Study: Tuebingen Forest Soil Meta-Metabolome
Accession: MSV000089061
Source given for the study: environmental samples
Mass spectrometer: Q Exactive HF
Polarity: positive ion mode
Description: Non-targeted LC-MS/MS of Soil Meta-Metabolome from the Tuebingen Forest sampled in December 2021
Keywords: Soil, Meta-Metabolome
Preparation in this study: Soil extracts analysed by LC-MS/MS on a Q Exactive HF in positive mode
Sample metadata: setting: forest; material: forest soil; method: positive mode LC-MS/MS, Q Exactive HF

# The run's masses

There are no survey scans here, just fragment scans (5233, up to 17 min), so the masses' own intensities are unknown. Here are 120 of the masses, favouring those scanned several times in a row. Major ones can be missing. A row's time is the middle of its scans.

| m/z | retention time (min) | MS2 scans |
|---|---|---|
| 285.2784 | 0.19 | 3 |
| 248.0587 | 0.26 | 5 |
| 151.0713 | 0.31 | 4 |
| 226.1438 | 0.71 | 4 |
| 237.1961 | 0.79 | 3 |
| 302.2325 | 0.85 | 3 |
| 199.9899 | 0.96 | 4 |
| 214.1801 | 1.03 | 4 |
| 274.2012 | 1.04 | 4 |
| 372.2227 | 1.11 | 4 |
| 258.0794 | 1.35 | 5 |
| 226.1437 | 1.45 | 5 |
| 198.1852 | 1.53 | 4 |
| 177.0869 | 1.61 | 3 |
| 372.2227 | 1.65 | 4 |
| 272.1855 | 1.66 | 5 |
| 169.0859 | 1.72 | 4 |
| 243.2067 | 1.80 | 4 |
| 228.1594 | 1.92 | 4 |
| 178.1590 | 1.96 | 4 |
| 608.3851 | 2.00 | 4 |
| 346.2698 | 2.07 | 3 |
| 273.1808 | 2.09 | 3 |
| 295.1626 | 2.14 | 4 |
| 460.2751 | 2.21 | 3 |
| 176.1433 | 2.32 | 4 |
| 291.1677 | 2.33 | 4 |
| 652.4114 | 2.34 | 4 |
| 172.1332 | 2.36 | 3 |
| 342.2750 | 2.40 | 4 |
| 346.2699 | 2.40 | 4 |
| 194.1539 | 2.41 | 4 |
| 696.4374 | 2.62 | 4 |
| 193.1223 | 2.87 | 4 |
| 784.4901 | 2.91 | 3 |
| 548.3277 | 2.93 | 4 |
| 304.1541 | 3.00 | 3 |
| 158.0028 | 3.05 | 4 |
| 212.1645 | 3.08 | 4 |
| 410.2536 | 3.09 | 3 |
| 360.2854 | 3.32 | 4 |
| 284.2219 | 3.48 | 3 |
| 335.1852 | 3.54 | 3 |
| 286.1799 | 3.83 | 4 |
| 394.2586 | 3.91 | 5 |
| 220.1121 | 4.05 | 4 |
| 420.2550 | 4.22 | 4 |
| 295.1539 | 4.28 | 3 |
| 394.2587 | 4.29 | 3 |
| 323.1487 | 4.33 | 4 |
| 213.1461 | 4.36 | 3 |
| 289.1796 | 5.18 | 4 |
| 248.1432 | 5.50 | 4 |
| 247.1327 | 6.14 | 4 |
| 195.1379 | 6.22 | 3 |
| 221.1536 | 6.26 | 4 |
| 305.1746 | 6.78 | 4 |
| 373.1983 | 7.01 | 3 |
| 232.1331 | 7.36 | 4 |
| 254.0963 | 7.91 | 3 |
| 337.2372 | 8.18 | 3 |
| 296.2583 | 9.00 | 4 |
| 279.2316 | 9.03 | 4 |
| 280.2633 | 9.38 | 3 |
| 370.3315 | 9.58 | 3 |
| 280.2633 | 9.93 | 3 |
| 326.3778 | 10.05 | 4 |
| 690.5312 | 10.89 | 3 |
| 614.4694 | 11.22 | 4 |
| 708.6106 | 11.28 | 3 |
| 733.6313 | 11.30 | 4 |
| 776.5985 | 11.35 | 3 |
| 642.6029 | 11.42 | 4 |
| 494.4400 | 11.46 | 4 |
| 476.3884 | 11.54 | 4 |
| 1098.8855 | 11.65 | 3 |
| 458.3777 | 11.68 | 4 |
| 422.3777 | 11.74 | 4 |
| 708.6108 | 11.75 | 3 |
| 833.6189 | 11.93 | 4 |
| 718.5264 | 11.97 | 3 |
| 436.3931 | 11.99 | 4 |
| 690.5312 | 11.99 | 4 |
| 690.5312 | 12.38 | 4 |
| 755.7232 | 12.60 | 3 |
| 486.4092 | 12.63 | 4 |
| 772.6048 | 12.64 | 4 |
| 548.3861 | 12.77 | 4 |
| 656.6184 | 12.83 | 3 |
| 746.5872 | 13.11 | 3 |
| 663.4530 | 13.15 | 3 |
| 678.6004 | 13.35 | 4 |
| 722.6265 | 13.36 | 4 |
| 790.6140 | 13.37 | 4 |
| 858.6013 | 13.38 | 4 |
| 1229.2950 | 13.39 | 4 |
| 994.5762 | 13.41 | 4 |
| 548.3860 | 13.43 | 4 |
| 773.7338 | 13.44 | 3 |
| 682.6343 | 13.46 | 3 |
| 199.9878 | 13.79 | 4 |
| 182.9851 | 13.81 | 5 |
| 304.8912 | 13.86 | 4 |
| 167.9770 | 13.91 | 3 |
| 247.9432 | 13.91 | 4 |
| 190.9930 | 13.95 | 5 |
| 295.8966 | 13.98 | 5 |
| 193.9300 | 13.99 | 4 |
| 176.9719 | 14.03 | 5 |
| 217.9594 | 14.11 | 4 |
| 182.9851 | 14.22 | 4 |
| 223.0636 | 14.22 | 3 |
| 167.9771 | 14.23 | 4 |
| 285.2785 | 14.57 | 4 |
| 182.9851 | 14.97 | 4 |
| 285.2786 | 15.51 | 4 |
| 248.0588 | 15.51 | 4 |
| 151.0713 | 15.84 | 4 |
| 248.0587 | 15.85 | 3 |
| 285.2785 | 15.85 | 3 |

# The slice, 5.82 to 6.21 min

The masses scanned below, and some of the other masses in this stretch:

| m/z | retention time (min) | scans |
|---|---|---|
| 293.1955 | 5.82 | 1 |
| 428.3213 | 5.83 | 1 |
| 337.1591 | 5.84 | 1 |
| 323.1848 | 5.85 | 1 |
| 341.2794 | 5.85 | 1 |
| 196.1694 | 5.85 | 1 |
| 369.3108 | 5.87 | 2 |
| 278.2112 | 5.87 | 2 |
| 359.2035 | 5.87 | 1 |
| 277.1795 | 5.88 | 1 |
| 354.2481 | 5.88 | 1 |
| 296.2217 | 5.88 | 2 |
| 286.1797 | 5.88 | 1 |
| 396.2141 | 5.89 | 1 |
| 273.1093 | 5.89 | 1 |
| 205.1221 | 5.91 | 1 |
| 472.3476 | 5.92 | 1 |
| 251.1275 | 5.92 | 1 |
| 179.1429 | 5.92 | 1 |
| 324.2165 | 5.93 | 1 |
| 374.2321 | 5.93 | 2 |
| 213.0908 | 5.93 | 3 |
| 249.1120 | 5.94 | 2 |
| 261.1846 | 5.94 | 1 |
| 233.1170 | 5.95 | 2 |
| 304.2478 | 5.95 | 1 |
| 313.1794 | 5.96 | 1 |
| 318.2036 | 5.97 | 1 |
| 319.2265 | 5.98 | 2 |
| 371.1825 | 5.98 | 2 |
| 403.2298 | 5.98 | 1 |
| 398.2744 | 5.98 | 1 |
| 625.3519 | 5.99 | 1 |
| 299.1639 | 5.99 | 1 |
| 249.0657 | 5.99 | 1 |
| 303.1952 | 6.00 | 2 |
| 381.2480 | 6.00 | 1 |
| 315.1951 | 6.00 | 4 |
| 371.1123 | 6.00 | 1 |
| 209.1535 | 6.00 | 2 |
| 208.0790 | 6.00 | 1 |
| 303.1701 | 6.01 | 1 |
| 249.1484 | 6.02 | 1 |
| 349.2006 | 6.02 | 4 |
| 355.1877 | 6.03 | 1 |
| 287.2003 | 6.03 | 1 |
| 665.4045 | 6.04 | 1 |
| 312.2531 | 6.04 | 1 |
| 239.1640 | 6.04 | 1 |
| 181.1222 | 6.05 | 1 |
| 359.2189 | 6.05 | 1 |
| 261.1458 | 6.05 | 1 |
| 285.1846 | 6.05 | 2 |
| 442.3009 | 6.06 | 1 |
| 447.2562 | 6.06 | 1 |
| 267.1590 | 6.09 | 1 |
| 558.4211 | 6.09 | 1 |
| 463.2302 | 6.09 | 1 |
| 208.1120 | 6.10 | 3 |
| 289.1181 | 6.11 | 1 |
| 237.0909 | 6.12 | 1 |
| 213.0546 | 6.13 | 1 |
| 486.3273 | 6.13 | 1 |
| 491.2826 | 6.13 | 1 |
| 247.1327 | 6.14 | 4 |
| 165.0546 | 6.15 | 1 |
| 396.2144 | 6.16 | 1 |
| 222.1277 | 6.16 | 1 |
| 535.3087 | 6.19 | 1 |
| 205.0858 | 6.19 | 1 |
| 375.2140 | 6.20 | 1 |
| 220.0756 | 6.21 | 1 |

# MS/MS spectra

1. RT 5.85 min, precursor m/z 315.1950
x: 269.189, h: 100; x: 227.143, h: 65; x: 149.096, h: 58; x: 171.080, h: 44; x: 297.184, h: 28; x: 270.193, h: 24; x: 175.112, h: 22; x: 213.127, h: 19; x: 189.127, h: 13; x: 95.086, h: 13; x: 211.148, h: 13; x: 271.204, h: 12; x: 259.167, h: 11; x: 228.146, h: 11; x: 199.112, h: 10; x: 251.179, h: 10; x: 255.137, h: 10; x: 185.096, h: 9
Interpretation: Ion formula C20H27O3+; adduct and structure open.
Fragment ions:
m/z 297.184 C20H25O2+
m/z 227.143 C16H19O+
m/z 213.127 C15H17O+
m/z 211.148 C16H19+
m/z 199.112 C14H15O+
m/z 189.127 C13H17O+
m/z 185.096 C13H13O+
m/z 175.112 C12H15O+
m/z 171.080 C12H11O+
m/z 149.096 C10H13O+
m/z 95.086 C7H11+

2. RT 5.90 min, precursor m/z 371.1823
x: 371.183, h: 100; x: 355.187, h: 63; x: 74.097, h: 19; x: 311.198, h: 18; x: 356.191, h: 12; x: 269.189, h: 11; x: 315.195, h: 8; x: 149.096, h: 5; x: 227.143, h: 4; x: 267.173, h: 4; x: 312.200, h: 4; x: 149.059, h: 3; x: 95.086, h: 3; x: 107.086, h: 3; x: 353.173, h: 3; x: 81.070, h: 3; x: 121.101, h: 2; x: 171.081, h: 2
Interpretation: Best ion formula, uncertain: C20H28NaO5+. This ion alone may not settle the call.

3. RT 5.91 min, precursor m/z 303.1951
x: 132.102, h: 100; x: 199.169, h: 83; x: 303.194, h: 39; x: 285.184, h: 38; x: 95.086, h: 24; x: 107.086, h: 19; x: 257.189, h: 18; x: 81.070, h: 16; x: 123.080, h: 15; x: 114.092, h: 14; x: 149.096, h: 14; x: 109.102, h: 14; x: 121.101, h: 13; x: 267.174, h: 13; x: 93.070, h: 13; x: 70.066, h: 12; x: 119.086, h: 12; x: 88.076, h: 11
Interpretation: Mass differences fit H2O to 285.184, 2 H2O to 267.174, CH2O2 to 257.189. Fragments with one fitting formula: 149.096 C10H13O+, 123.080 C8H11O+, 119.086 C9H11+, 114.092 C6H12NO+, 109.102 C8H13+, 107.086 C8H11+, 95.086 C7H11+, 93.070 C7H9+, 88.076 C4H10NO+, 81.070 C6H9+, 70.066 C4H8N+. No formula scored well. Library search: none.

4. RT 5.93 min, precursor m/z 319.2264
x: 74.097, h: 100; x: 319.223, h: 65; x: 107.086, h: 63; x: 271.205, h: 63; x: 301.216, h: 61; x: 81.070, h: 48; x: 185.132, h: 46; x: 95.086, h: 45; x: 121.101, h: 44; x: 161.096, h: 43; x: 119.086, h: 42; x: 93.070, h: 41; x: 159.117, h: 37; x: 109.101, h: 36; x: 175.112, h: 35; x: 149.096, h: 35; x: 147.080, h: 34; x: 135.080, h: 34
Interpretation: Mass differences fit H2O to 301.216. Fragments with one fitting formula: 161.096 C11H13O+, 149.096 C10H13O+, 147.080 C10H11O+, 135.080 C9H11O+, 119.086 C9H11+, 109.101 C8H13+, 107.086 C8H11+, 95.086 C7H11+, 93.070 C7H9+, 81.070 C6H9+, 74.097 C4H12N+. No formula scored well. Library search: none.

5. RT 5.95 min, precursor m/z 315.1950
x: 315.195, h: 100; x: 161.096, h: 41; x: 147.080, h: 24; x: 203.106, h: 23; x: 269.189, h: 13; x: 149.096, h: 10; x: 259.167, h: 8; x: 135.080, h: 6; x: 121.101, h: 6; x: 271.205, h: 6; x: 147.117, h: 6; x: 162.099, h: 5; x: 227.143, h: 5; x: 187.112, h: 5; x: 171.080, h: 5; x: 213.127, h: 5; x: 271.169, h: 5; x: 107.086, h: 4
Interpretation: Ion formula C20H27O3+; adduct and structure open.
Fragment ions:
m/z 315.195 C20H27O3+ (precursor)
m/z 271.169 C18H23O2+
m/z 269.189 C19H25O+
m/z 227.143 C16H19O+
m/z 213.127 C15H17O+
m/z 203.106 C13H15O2+
m/z 187.112 C13H15O+
m/z 171.080 C12H11O+
m/z 161.096 C11H13O+
m/z 149.096 C10H13O+
m/z 147.080 C10H11O+
m/z 135.080 C9H11O+
m/z 107.086 C8H11+

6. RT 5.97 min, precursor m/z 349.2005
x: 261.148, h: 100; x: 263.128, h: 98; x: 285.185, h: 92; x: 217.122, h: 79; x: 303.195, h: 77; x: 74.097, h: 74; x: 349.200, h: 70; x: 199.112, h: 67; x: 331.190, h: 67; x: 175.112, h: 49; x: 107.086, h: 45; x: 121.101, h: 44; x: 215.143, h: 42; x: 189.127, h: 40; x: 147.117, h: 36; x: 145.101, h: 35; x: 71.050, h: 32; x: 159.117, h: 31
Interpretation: C20H29O5+; most likely C20H28O5 as [M+H]+. No structure assigned.
Fragment ions:
m/z 349.200 C20H29O5+ (precursor)
m/z 331.190 C20H27O4+
m/z 285.185 C19H25O2+
m/z 263.128 C15H19O4+
m/z 261.148 C16H21O3+
m/z 217.122 C14H17O2+
m/z 215.143 C15H19O+
m/z 199.112 C14H15O+
m/z 189.127 C13H17O+
m/z 175.112 C12H15O+
m/z 107.086 C8H11+
m/z 71.050 C4H7O+

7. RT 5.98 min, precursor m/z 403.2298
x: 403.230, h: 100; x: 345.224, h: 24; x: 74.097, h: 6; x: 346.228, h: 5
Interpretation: C18H36NaO8+; most likely C18H36O8 as [M+Na]+. No structure assigned.
Structure candidates for C18H36O8 [M+Na]+, most likely first:
49% CCCCCCOCCOCCOCCOCCOCCOCC(=O)O
51% not listed
Fragment ions:
m/z 403.230 C18H36NaO8+ (precursor)
m/z 345.224 C16H34NaO6+

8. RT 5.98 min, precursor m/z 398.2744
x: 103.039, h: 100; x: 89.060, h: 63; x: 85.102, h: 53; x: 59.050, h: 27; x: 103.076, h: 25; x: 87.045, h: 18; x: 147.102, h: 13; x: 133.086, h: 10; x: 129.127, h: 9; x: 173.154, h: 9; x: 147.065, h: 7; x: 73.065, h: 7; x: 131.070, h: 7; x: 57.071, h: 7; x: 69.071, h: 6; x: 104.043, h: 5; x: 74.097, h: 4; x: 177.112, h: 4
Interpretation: Comes out with scan 7, and together they fit one molecule, C18H36O8, as [M+Na]+ there and [M+NH4]+ here. Tentatively CCCCCCOCCOCCOCCOCCOCCOCC(=O)O or a related isomer (C18H36O8, [M+NH4]+).
Structure candidates for C18H36O8 [M+NH4]+, most likely first:
42% CCCCCCOCCOCCOCCOCCOCCOCC(=O)O
58% not listed
Fragment ions:
m/z 173.154 C10H21O2+
m/z 147.102 C7H15O3+
m/z 147.065 C6H11O4+
m/z 131.070 C6H11O3+
m/z 129.127 C8H17O+
m/z 103.076 C5H11O2+
m/z 103.039 C4H7O3+
m/z 89.060 C4H9O2+
m/z 87.045 C4H7O2+
m/z 85.102 C6H13+
m/z 73.065 C4H9O+
m/z 69.071 C5H9+
m/z 59.050 C3H7O+
m/z 57.071 C4H9+

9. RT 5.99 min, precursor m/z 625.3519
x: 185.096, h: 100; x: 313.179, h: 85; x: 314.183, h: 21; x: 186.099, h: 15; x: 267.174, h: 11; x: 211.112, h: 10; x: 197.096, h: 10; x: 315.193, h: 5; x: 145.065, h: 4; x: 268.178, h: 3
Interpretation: Ion formula C40H49O6+; adduct and structure open.
Fragment ions:
m/z 313.179 C20H25O3+
m/z 267.174 C19H23O+
m/z 211.112 C15H15O+
m/z 197.096 C14H13O+
m/z 185.096 C13H13O+

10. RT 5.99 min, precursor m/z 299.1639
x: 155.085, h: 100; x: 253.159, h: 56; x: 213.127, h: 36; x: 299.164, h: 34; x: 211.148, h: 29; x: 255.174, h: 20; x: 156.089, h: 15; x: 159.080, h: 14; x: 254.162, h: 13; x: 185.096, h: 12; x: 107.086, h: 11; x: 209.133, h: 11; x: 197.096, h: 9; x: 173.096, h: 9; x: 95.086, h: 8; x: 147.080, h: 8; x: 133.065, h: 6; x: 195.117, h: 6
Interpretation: Ion formula C19H23O3+; adduct and structure open.
Fragment ions:
m/z 299.164 C19H23O3+ (precursor)
m/z 255.174 C18H23O+
m/z 253.159 C18H21O+
m/z 213.127 C15H17O+
m/z 211.148 C16H19+
m/z 209.133 C16H17+
m/z 197.096 C14H13O+
m/z 195.117 C15H15+
m/z 185.096 C13H13O+
m/z 173.096 C12H13O+
m/z 159.080 C11H11O+
m/z 155.085 C12H11+
m/z 147.080 C10H11O+
m/z 133.065 C9H9O+
m/z 107.086 C8H11+
m/z 95.086 C7H11+

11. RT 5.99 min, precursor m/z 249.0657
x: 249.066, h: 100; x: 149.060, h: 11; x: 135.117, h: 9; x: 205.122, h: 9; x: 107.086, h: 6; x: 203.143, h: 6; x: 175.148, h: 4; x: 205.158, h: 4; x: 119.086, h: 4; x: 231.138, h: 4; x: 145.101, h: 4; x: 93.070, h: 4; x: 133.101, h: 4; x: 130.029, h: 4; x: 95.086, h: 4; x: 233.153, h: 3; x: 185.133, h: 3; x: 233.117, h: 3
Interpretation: Fragments with one fitting formula: 119.086 C9H11+, 95.086 C7H11+, 93.070 C7H9+. No formula scored well. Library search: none.

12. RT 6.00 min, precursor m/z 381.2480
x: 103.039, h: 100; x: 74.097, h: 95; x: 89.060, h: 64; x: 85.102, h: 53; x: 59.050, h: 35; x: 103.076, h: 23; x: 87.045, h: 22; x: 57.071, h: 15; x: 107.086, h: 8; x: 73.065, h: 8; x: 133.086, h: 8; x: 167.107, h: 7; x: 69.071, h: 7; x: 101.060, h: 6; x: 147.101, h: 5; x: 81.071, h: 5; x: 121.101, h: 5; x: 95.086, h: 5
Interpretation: Elutes with scan 8, and together they fit one molecule, C18H36O8, as [M+NH4]+ there and [M+H]+ here. That would make the ion C18H37O8+.
Structure candidates for C18H36O8 [M+H]+, most likely first:
29% CCCCCCOCCOCCOCCOCCOCCOCC(=O)O
71% not listed
Fragment ions:
m/z 167.107 C10H15O2+
m/z 147.101 C7H15O3+
m/z 107.086 C8H11+
m/z 103.076 C5H11O2+
m/z 103.039 C4H7O3+
m/z 101.060 C5H9O2+
m/z 95.086 C7H11+
m/z 89.060 C4H9O2+
m/z 87.045 C4H7O2+
m/z 85.102 C6H13+
m/z 81.071 C6H9+
m/z 73.065 C4H9O+
m/z 69.071 C5H9+
m/z 59.050 C3H7O+
m/z 57.071 C4H9+

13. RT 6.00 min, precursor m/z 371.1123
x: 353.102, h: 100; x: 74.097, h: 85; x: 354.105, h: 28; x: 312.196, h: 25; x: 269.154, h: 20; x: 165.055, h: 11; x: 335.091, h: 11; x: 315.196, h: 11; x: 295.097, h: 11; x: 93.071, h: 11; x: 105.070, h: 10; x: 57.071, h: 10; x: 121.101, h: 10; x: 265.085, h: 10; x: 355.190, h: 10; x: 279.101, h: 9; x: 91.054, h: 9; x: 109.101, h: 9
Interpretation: C20H19O7+; most likely C20H18O7 as [M+H]+. No structure assigned.

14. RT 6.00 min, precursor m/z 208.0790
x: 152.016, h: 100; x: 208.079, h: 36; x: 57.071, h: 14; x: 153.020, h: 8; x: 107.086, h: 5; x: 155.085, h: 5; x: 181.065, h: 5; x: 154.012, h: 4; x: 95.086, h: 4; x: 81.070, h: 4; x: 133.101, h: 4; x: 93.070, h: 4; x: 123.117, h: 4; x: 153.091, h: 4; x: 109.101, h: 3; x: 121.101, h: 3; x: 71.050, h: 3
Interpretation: C11H14NOS+; most likely C11H13NOS as [M+H]+. No structure assigned.
Fragment ions:
m/z 208.079 C11H14NOS+ (precursor)
m/z 152.016 C7H6NOS+
m/z 107.086 C8H11+
m/z 95.086 C7H11+
m/z 93.070 C7H9+
m/z 81.070 C6H9+
m/z 57.071 C4H9+

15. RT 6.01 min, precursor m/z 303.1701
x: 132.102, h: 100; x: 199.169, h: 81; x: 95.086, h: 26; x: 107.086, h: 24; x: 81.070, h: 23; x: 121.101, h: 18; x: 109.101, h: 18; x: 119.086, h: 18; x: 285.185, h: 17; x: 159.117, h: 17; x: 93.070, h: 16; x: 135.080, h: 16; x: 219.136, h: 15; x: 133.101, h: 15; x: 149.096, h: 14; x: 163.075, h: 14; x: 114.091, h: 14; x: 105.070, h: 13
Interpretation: Fragments with one fitting formula: 149.096 C10H13O+, 135.080 C9H11O+, 132.102 C6H14NO2+, 119.086 C9H11+, 114.091 C6H12NO+, 109.101 C8H13+, 107.086 C8H11+, 105.070 C8H9+, 95.086 C7H11+, 93.070 C7H9+, 81.070 C6H9+. No formula scored well. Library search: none.

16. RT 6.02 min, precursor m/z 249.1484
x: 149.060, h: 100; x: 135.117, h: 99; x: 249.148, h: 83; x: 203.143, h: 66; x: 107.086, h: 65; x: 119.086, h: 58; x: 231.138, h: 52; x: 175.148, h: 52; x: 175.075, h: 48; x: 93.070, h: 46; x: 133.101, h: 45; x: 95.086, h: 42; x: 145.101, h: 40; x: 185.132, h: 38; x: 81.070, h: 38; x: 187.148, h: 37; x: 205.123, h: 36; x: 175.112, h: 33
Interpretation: Ion formula C15H21O3+; adduct and structure open.
Fragment ions:
m/z 249.148 C15H21O3+ (precursor)
m/z 231.138 C15H19O2+
m/z 205.123 C13H17O2+
m/z 203.143 C14H19O+
m/z 187.148 C14H19+
m/z 185.132 C14H17+
m/z 175.148 C13H19+
m/z 175.112 C12H15O+
m/z 175.075 C11H11O2+
m/z 149.060 C9H9O2+
m/z 135.117 C10H15+
m/z 119.086 C9H11+
m/z 107.086 C8H11+
m/z 95.086 C7H11+
m/z 93.070 C7H9+
m/z 81.070 C6H9+

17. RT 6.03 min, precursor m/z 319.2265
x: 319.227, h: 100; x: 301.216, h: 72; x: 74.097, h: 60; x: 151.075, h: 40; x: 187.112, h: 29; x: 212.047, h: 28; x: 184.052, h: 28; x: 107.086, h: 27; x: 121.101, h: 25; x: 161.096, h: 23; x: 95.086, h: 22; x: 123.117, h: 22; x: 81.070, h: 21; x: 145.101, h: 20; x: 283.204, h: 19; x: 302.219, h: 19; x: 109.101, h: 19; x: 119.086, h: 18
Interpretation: C20H31O3+; most likely C20H30O3 as [M+H]+. No structure assigned.
Fragment ions:
m/z 319.227 C20H31O3+ (precursor)
m/z 187.112 C13H15O+
m/z 161.096 C11H13O+
m/z 151.075 C9H11O2+
m/z 123.117 C9H15+
m/z 119.086 C9H11+
m/z 109.101 C8H13+
m/z 107.086 C8H11+
m/z 95.086 C7H11+
m/z 81.070 C6H9+

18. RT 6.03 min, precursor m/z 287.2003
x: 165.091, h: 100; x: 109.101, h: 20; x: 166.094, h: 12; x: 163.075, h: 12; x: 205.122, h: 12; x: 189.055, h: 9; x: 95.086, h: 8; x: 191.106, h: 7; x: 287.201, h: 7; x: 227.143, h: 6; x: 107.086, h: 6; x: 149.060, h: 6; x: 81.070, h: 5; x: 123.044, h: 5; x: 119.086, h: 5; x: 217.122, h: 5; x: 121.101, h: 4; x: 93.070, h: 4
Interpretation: Ion formula C19H27O2+; adduct and structure open.
Fragment ions:
m/z 287.201 C19H27O2+ (precursor)
m/z 227.143 C16H19O+
m/z 217.122 C14H17O2+
m/z 205.122 C13H17O2+
m/z 191.106 C12H15O2+
m/z 165.091 C10H13O2+
m/z 163.075 C10H11O2+
m/z 149.060 C9H9O2+
m/z 123.044 C7H7O2+
m/z 119.086 C9H11+
m/z 109.101 C8H13+
m/z 107.086 C8H11+
m/z 95.086 C7H11+
m/z 81.070 C6H9+

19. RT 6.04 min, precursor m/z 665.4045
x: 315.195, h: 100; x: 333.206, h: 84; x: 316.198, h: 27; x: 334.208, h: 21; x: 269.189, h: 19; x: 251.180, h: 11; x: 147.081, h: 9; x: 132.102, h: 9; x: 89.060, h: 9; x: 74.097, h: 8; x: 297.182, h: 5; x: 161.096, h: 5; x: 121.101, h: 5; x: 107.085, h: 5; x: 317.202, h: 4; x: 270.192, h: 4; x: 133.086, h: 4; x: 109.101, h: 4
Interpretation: Ion formula C40H57O8+; adduct and structure open. Likely class: Prenol lipids.
Fragment ions:
m/z 333.206 C20H29O4+
m/z 315.195 C20H27O3+
m/z 251.180 C19H23+
m/z 161.096 C11H13O+
m/z 147.081 C10H11O+
m/z 107.085 C8H11+

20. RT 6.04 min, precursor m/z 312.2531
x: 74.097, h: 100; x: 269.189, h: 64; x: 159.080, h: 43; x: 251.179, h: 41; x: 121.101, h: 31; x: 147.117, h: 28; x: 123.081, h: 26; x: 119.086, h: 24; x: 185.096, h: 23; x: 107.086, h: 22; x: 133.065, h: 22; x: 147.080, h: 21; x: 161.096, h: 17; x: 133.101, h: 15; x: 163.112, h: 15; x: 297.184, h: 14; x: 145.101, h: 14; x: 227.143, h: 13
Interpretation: Best ion formula, uncertain: C18H34NO3+.
Fragment ions:
m/z 163.112 C11H15O+
m/z 161.096 C11H13O+
m/z 159.080 C11H11O+
m/z 147.080 C10H11O+
m/z 133.065 C9H9O+
m/z 123.081 C8H11O+
m/z 119.086 C9H11+
m/z 107.086 C8H11+
m/z 74.097 C4H12N+

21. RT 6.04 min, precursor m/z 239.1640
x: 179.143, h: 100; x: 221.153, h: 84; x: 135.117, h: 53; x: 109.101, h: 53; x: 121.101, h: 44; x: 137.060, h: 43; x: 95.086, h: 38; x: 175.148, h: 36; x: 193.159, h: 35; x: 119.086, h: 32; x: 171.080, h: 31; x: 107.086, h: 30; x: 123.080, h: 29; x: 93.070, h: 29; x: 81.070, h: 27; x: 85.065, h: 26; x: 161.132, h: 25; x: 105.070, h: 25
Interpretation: C14H23O3+; most likely C14H22O3 as [M+H]+. No structure assigned.
Fragment ions:
m/z 221.153 C14H21O2+
m/z 193.159 C13H21O+
m/z 179.143 C12H19O+
m/z 175.148 C13H19+
m/z 161.132 C12H17+
m/z 137.060 C8H9O2+
m/z 135.117 C10H15+
m/z 123.080 C8H11O+
m/z 119.086 C9H11+
m/z 109.101 C8H13+
m/z 107.086 C8H11+
m/z 105.070 C8H9+
m/z 95.086 C7H11+
m/z 93.070 C7H9+
m/z 85.065 C5H9O+
m/z 81.070 C6H9+

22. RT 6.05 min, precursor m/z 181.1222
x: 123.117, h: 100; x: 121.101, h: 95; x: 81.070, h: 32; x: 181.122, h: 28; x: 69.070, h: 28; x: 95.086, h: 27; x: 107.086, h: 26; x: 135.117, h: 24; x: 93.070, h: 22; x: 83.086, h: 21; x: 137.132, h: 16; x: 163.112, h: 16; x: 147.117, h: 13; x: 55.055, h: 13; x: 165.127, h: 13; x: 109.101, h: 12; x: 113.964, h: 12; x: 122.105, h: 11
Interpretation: C11H17O2+; most likely C11H16O2 as [M+H]+. No structure assigned.
Structure candidates for C11H16O2 [M+H]+, most likely first:
27% Dihydroactinidiolide, CC1(C)CCCC2(C)OC(=O)C=C12
4% CC1=C(C)C2(C)CC(=O)OC2(C)C1
69% not listed
Fragment ions:
m/z 181.122 C11H17O2+ (precursor)
m/z 163.112 C11H15O+
m/z 137.132 C10H17+
m/z 135.117 C10H15+
m/z 123.117 C9H15+
m/z 109.101 C8H13+
m/z 107.086 C8H11+
m/z 95.086 C7H11+
m/z 93.070 C7H9+
m/z 83.086 C6H11+
m/z 81.070 C6H9+
m/z 69.070 C5H9+
m/z 55.055 C4H7+

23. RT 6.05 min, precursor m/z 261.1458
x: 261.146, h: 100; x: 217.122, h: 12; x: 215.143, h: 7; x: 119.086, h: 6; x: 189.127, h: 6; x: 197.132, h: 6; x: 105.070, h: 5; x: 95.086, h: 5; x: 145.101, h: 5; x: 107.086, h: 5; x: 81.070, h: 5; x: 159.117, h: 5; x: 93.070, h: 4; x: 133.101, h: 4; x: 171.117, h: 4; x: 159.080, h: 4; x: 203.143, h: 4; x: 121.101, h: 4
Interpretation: Fragments with one fitting formula: 119.086 C9H11+, 107.086 C8H11+, 105.070 C8H9+, 95.086 C7H11+, 93.070 C7H9+, 81.070 C6H9+. No formula scored well. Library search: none.

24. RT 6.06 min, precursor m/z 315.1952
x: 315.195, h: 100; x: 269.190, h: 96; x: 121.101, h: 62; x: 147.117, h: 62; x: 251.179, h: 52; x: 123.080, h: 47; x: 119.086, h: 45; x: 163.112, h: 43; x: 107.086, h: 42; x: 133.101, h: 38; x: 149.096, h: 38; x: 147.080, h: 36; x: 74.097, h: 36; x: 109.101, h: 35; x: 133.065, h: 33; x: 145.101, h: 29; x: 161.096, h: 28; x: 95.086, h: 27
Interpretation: Ion formula C20H27O3+; adduct and structure open.
Structure candidates, most likely first:
14% CC(C)c1ccc2c(c1)C(=O)CC1C(C)(C(=O)O)CCCC21C as [M+H]+
6% CC(C)(O)c1ccc2c(c1)C(O)CC1C(C)(C(=O)O)CCCC21C as [M+H-H2O]+
80% not listed
Fragment ions:
m/z 315.195 C20H27O3+ (precursor)
m/z 269.190 C19H25O+
m/z 251.179 C19H23+
m/z 163.112 C11H15O+
m/z 161.096 C11H13O+
m/z 149.096 C10H13O+
m/z 147.080 C10H11O+
m/z 133.065 C9H9O+
m/z 123.080 C8H11O+
m/z 119.086 C9H11+
m/z 109.101 C8H13+
m/z 107.086 C8H11+
m/z 95.086 C7H11+

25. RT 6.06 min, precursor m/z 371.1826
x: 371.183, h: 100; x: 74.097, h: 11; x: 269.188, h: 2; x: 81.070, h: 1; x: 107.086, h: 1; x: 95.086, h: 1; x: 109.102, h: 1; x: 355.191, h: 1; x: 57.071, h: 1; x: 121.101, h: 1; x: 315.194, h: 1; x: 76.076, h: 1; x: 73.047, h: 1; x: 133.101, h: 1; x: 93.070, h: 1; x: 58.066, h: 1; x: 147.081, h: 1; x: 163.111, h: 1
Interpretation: C20H28NaO5+; most likely C20H28O5 as [M+Na]+. No structure assigned.

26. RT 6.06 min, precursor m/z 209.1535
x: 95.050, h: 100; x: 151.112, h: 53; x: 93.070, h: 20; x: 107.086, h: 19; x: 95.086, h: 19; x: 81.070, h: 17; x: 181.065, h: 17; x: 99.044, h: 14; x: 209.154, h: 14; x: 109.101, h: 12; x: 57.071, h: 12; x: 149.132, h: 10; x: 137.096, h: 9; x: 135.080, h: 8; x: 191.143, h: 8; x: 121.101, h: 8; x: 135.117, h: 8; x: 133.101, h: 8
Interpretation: C13H21O2+; most likely C13H20O2 as [M+H]+. No structure assigned.
Fragment ions:
m/z 209.154 C13H21O2+ (precursor)
m/z 191.143 C13H19O+
m/z 151.112 C10H15O+
m/z 149.132 C11H17+
m/z 137.096 C9H13O+
m/z 135.117 C10H15+
m/z 135.080 C9H11O+
m/z 109.101 C8H13+
m/z 107.086 C8H11+
m/z 99.044 C5H7O2+
m/z 95.086 C7H11+
m/z 95.050 C6H7O+
m/z 93.070 C7H9+
m/z 81.070 C6H9+
m/z 57.071 C4H9+

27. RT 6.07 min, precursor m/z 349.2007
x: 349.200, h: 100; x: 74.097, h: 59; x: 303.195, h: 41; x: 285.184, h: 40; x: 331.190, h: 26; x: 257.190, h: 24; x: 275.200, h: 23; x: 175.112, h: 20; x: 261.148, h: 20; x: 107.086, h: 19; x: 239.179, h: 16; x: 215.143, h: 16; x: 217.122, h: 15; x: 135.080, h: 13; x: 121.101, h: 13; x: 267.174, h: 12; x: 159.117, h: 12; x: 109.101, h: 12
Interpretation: C20H29O5+; most likely C20H28O5 as [M+H]+. No structure assigned.
Fragment ions:
m/z 349.200 C20H29O5+ (precursor)
m/z 331.190 C20H27O4+
m/z 303.195 C19H27O3+
m/z 285.184 C19H25O2+
m/z 267.174 C19H23O+
m/z 261.148 C16H21O3+
m/z 257.190 C18H25O+
m/z 239.179 C18H23+
m/z 217.122 C14H17O2+
m/z 215.143 C15H19O+
m/z 175.112 C12H15O+
m/z 135.080 C9H11O+
m/z 109.101 C8H13+
m/z 107.086 C8H11+

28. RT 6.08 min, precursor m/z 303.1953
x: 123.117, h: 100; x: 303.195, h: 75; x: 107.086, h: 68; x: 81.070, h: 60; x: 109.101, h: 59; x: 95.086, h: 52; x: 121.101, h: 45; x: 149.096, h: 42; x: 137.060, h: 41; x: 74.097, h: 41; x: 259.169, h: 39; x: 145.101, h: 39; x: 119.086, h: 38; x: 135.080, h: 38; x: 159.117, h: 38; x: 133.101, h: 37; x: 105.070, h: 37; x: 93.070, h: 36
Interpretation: Ion formula C19H27O3+; adduct and structure open.
Fragment ions:
m/z 303.195 C19H27O3+ (precursor)
m/z 259.169 C17H23O2+
m/z 149.096 C10H13O+
m/z 137.060 C8H9O2+
m/z 135.080 C9H11O+
m/z 123.117 C9H15+
m/z 119.086 C9H11+
m/z 109.101 C8H13+
m/z 107.086 C8H11+
m/z 105.070 C8H9+
m/z 95.086 C7H11+
m/z 93.070 C7H9+
m/z 81.070 C6H9+

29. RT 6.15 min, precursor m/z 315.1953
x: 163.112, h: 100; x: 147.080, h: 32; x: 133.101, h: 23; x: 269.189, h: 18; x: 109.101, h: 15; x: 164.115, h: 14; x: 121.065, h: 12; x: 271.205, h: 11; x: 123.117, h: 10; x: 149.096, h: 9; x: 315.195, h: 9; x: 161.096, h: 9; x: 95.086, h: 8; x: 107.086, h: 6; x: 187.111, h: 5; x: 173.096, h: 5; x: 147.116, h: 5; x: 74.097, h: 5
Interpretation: Ion formula C20H27O3+; adduct and structure open.
Fragment ions:
m/z 315.195 C20H27O3+ (precursor)
m/z 269.189 C19H25O+
m/z 187.111 C13H15O+
m/z 173.096 C12H13O+
m/z 163.112 C11H15O+
m/z 161.096 C11H13O+
m/z 149.096 C10H13O+
m/z 147.080 C10H11O+
m/z 123.117 C9H15+
m/z 121.065 C8H9O+
m/z 109.101 C8H13+
m/z 107.086 C8H11+
m/z 95.086 C7H11+

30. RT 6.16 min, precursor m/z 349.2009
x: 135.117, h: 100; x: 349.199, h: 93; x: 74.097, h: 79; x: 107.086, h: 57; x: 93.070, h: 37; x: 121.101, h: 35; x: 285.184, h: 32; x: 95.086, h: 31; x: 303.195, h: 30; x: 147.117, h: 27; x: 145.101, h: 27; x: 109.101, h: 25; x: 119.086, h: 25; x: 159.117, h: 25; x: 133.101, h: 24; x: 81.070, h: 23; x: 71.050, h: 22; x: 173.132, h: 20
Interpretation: Mass differences fit CH2O2 to 303.195. Fragments with one fitting formula: 173.132 C13H17+, 135.117 C10H15+, 119.086 C9H11+, 109.101 C8H13+, 107.086 C8H11+, 95.086 C7H11+, 93.070 C7H9+, 81.070 C6H9+, 74.097 C4H12N+, 71.050 C4H7O+. No formula scored well. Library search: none.

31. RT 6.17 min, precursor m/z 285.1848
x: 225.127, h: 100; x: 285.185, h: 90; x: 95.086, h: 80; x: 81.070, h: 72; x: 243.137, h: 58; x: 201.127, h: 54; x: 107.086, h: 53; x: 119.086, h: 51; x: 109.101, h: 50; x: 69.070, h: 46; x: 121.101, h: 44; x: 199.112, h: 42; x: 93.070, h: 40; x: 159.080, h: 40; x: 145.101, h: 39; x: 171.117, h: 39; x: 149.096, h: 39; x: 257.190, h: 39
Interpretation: Ion formula C19H25O2+; adduct and structure open.
Fragment ions:
m/z 285.185 C19H25O2+ (precursor)
m/z 257.190 C18H25O+
m/z 243.137 C16H19O2+
m/z 225.127 C16H17O+
m/z 201.127 C14H17O+
m/z 199.112 C14H15O+
m/z 171.117 C13H15+
m/z 159.080 C11H11O+
m/z 149.096 C10H13O+
m/z 119.086 C9H11+
m/z 109.101 C8H13+
m/z 107.086 C8H11+
m/z 95.086 C7H11+
m/z 93.070 C7H9+
m/z 81.070 C6H9+
m/z 69.070 C5H9+

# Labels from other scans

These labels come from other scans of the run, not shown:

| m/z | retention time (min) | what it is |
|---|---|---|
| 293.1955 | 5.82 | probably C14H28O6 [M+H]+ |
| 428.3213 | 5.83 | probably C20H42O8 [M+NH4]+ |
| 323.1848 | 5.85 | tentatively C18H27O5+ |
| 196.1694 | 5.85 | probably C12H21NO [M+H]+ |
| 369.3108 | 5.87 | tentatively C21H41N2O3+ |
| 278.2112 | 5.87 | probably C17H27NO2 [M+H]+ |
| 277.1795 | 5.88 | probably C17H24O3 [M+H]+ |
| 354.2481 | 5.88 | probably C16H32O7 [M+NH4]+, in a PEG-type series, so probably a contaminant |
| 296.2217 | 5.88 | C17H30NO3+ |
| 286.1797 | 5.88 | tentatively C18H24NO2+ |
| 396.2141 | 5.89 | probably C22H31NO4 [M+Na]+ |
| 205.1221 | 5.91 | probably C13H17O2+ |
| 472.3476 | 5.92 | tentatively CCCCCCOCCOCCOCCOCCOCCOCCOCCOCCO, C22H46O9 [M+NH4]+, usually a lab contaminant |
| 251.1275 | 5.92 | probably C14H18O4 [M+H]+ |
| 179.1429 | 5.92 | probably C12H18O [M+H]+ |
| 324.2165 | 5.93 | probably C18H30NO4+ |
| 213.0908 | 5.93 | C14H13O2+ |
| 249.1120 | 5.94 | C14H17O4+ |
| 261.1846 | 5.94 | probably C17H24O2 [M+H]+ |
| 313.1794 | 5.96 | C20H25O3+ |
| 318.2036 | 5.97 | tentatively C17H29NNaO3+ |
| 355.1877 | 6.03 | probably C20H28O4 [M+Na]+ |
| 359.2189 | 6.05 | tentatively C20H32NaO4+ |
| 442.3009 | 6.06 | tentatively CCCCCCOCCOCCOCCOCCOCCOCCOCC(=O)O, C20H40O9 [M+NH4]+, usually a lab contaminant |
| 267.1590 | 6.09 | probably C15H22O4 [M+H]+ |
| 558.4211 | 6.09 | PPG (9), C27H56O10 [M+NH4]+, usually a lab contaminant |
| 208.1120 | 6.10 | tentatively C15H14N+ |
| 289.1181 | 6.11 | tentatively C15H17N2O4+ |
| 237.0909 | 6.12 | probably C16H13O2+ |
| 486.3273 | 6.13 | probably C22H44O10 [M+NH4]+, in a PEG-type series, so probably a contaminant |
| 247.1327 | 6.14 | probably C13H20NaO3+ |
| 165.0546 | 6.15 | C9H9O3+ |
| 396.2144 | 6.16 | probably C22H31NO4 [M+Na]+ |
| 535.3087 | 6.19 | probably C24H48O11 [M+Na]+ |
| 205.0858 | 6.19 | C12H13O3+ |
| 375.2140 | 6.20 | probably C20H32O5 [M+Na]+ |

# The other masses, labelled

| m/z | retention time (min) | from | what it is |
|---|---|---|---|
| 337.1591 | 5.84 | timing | probably [M+2Na-H]+ of the molecule that gives 293.1955 (C14H28O6) |
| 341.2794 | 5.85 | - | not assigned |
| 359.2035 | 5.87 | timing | probably [M+Na]+ of the molecule that gives 354.2481 (C16H32O7), in a PEG-type series, so probably a contaminant |
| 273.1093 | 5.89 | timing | probably [M+Na]+ of the molecule that gives 251.1275 (C14H18O4) |
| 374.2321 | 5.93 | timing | probably [M+H]+ of the molecule that gives 396.2141 (C22H31NO4) |
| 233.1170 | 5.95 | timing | probably [M+H-H2O]+ of the molecule that gives 251.1275 (C14H18O4) |
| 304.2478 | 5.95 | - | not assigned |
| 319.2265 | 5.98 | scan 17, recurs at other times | probably C20H30O3 [M+H]+ (perhaps background, or a peak's tail) |
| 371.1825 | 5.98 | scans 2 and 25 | probably C20H28O5 [M+Na]+ |
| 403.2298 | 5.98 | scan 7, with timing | probably [M+Na]+ of the molecule that gives 398.2744 (tentatively CCCCCCOCCOCCOCCOCCOCCOCC(=O)O or an isomer), usually a lab contaminant |
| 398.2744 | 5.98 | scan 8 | tentatively CCCCCCOCCOCCOCCOCCOCCOCC(=O)O or an isomer, C18H36O8 [M+NH4]+, usually a lab contaminant |
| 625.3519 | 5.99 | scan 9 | C40H49O6+ |
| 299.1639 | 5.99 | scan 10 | C19H23O3+ |
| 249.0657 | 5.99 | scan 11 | not assigned |
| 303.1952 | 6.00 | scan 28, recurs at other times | C19H27O3+ (perhaps background, or a peak's tail) |
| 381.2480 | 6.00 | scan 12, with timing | probably [M+H]+ of the molecule that gives 398.2744 (tentatively CCCCCCOCCOCCOCCOCCOCCOCC(=O)O or an isomer), usually a lab contaminant |
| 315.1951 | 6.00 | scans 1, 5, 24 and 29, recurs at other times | C20H27O3+ (perhaps background, or a peak's tail) |
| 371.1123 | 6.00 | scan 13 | probably C20H18O7 [M+H]+ |
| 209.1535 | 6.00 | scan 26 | probably C13H20O2 [M+H]+ |
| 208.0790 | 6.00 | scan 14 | probably C11H13NOS [M+H]+ |
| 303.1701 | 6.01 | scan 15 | not assigned |
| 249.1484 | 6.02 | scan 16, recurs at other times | C15H21O3+ (perhaps background, or a peak's tail) |
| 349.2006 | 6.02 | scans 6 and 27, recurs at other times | probably C20H28O5 [M+H]+ (perhaps background, or a peak's tail) |
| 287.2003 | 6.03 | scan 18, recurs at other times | C19H27O2+ (perhaps background, or a peak's tail) |
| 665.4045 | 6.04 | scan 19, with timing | probably [2M+H]+ of the molecule that gives 355.1877 (C20H28O4) |
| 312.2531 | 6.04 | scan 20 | tentatively C18H34NO3+ |
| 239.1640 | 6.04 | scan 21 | probably C14H22O3 [M+H]+ |
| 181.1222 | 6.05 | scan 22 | probably C11H16O2 [M+H]+ |
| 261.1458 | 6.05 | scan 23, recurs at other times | not assigned (perhaps background, or a peak's tail) |
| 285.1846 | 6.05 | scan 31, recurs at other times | C19H25O2+ (perhaps background, or a peak's tail) |
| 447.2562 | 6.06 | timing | probably [M+Na]+ of the molecule that gives 442.3009 (tentatively CCCCCCOCCOCCOCCOCCOCCOCCOCC(=O)O), usually a lab contaminant |
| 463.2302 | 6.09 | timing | probably [M+K]+ of the molecule that gives 442.3009 (tentatively CCCCCCOCCOCCOCCOCCOCCOCCOCC(=O)O), usually a lab contaminant |
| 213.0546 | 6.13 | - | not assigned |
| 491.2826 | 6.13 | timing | probably [M+Na]+ of the molecule that gives 486.3273 (C22H44O10), in a PEG-type series, so probably a contaminant |
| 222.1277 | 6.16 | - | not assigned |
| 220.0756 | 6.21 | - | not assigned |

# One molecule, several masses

- At 5.82 min, 2 masses probably come from one molecule, C14H28O6: 293.1955 [M+H]+ and 337.1591 [M+2Na-H]+.
- At 5.88 min, 2 masses probably come from one molecule, C16H32O7, in a PEG-type series, so probably a contaminant: 354.2481 [M+NH4]+ and 359.2035 [M+Na]+.
- At 5.89 min, 2 masses probably come from one molecule, C22H31NO4: 396.2141 [M+Na]+ and 374.2321 [M+H]+.
- At 5.92 min, 3 masses probably come from one molecule, C14H18O4: 251.1275 [M+H]+, 273.1093 [M+Na]+ and 233.1170 [M+H-H2O]+.
- At 5.98 min, 3 masses probably come from one molecule, tentatively CCCCCCOCCOCCOCCOCCOCCOCC(=O)O or an isomer (C18H36O8), usually a lab contaminant: 398.2744 [M+NH4]+, 381.2480 [M+H]+ and 403.2298 [M+Na]+.
- At 6.03 min, 2 masses probably come from one molecule, C20H28O4: 355.1877 [M+Na]+ and 665.4045 [2M+H]+.
- At 6.06 min, 3 masses probably come from one molecule, tentatively CCCCCCOCCOCCOCCOCCOCCOCCOCC(=O)O (C20H40O9), usually a lab contaminant: 442.3009 [M+NH4]+, 447.2562 [M+Na]+ and 463.2302 [M+K]+.
- At 6.13 min, 2 masses probably come from one molecule, C22H44O10, in a PEG-type series, so probably a contaminant: 486.3273 [M+NH4]+ and 491.2826 [M+Na]+.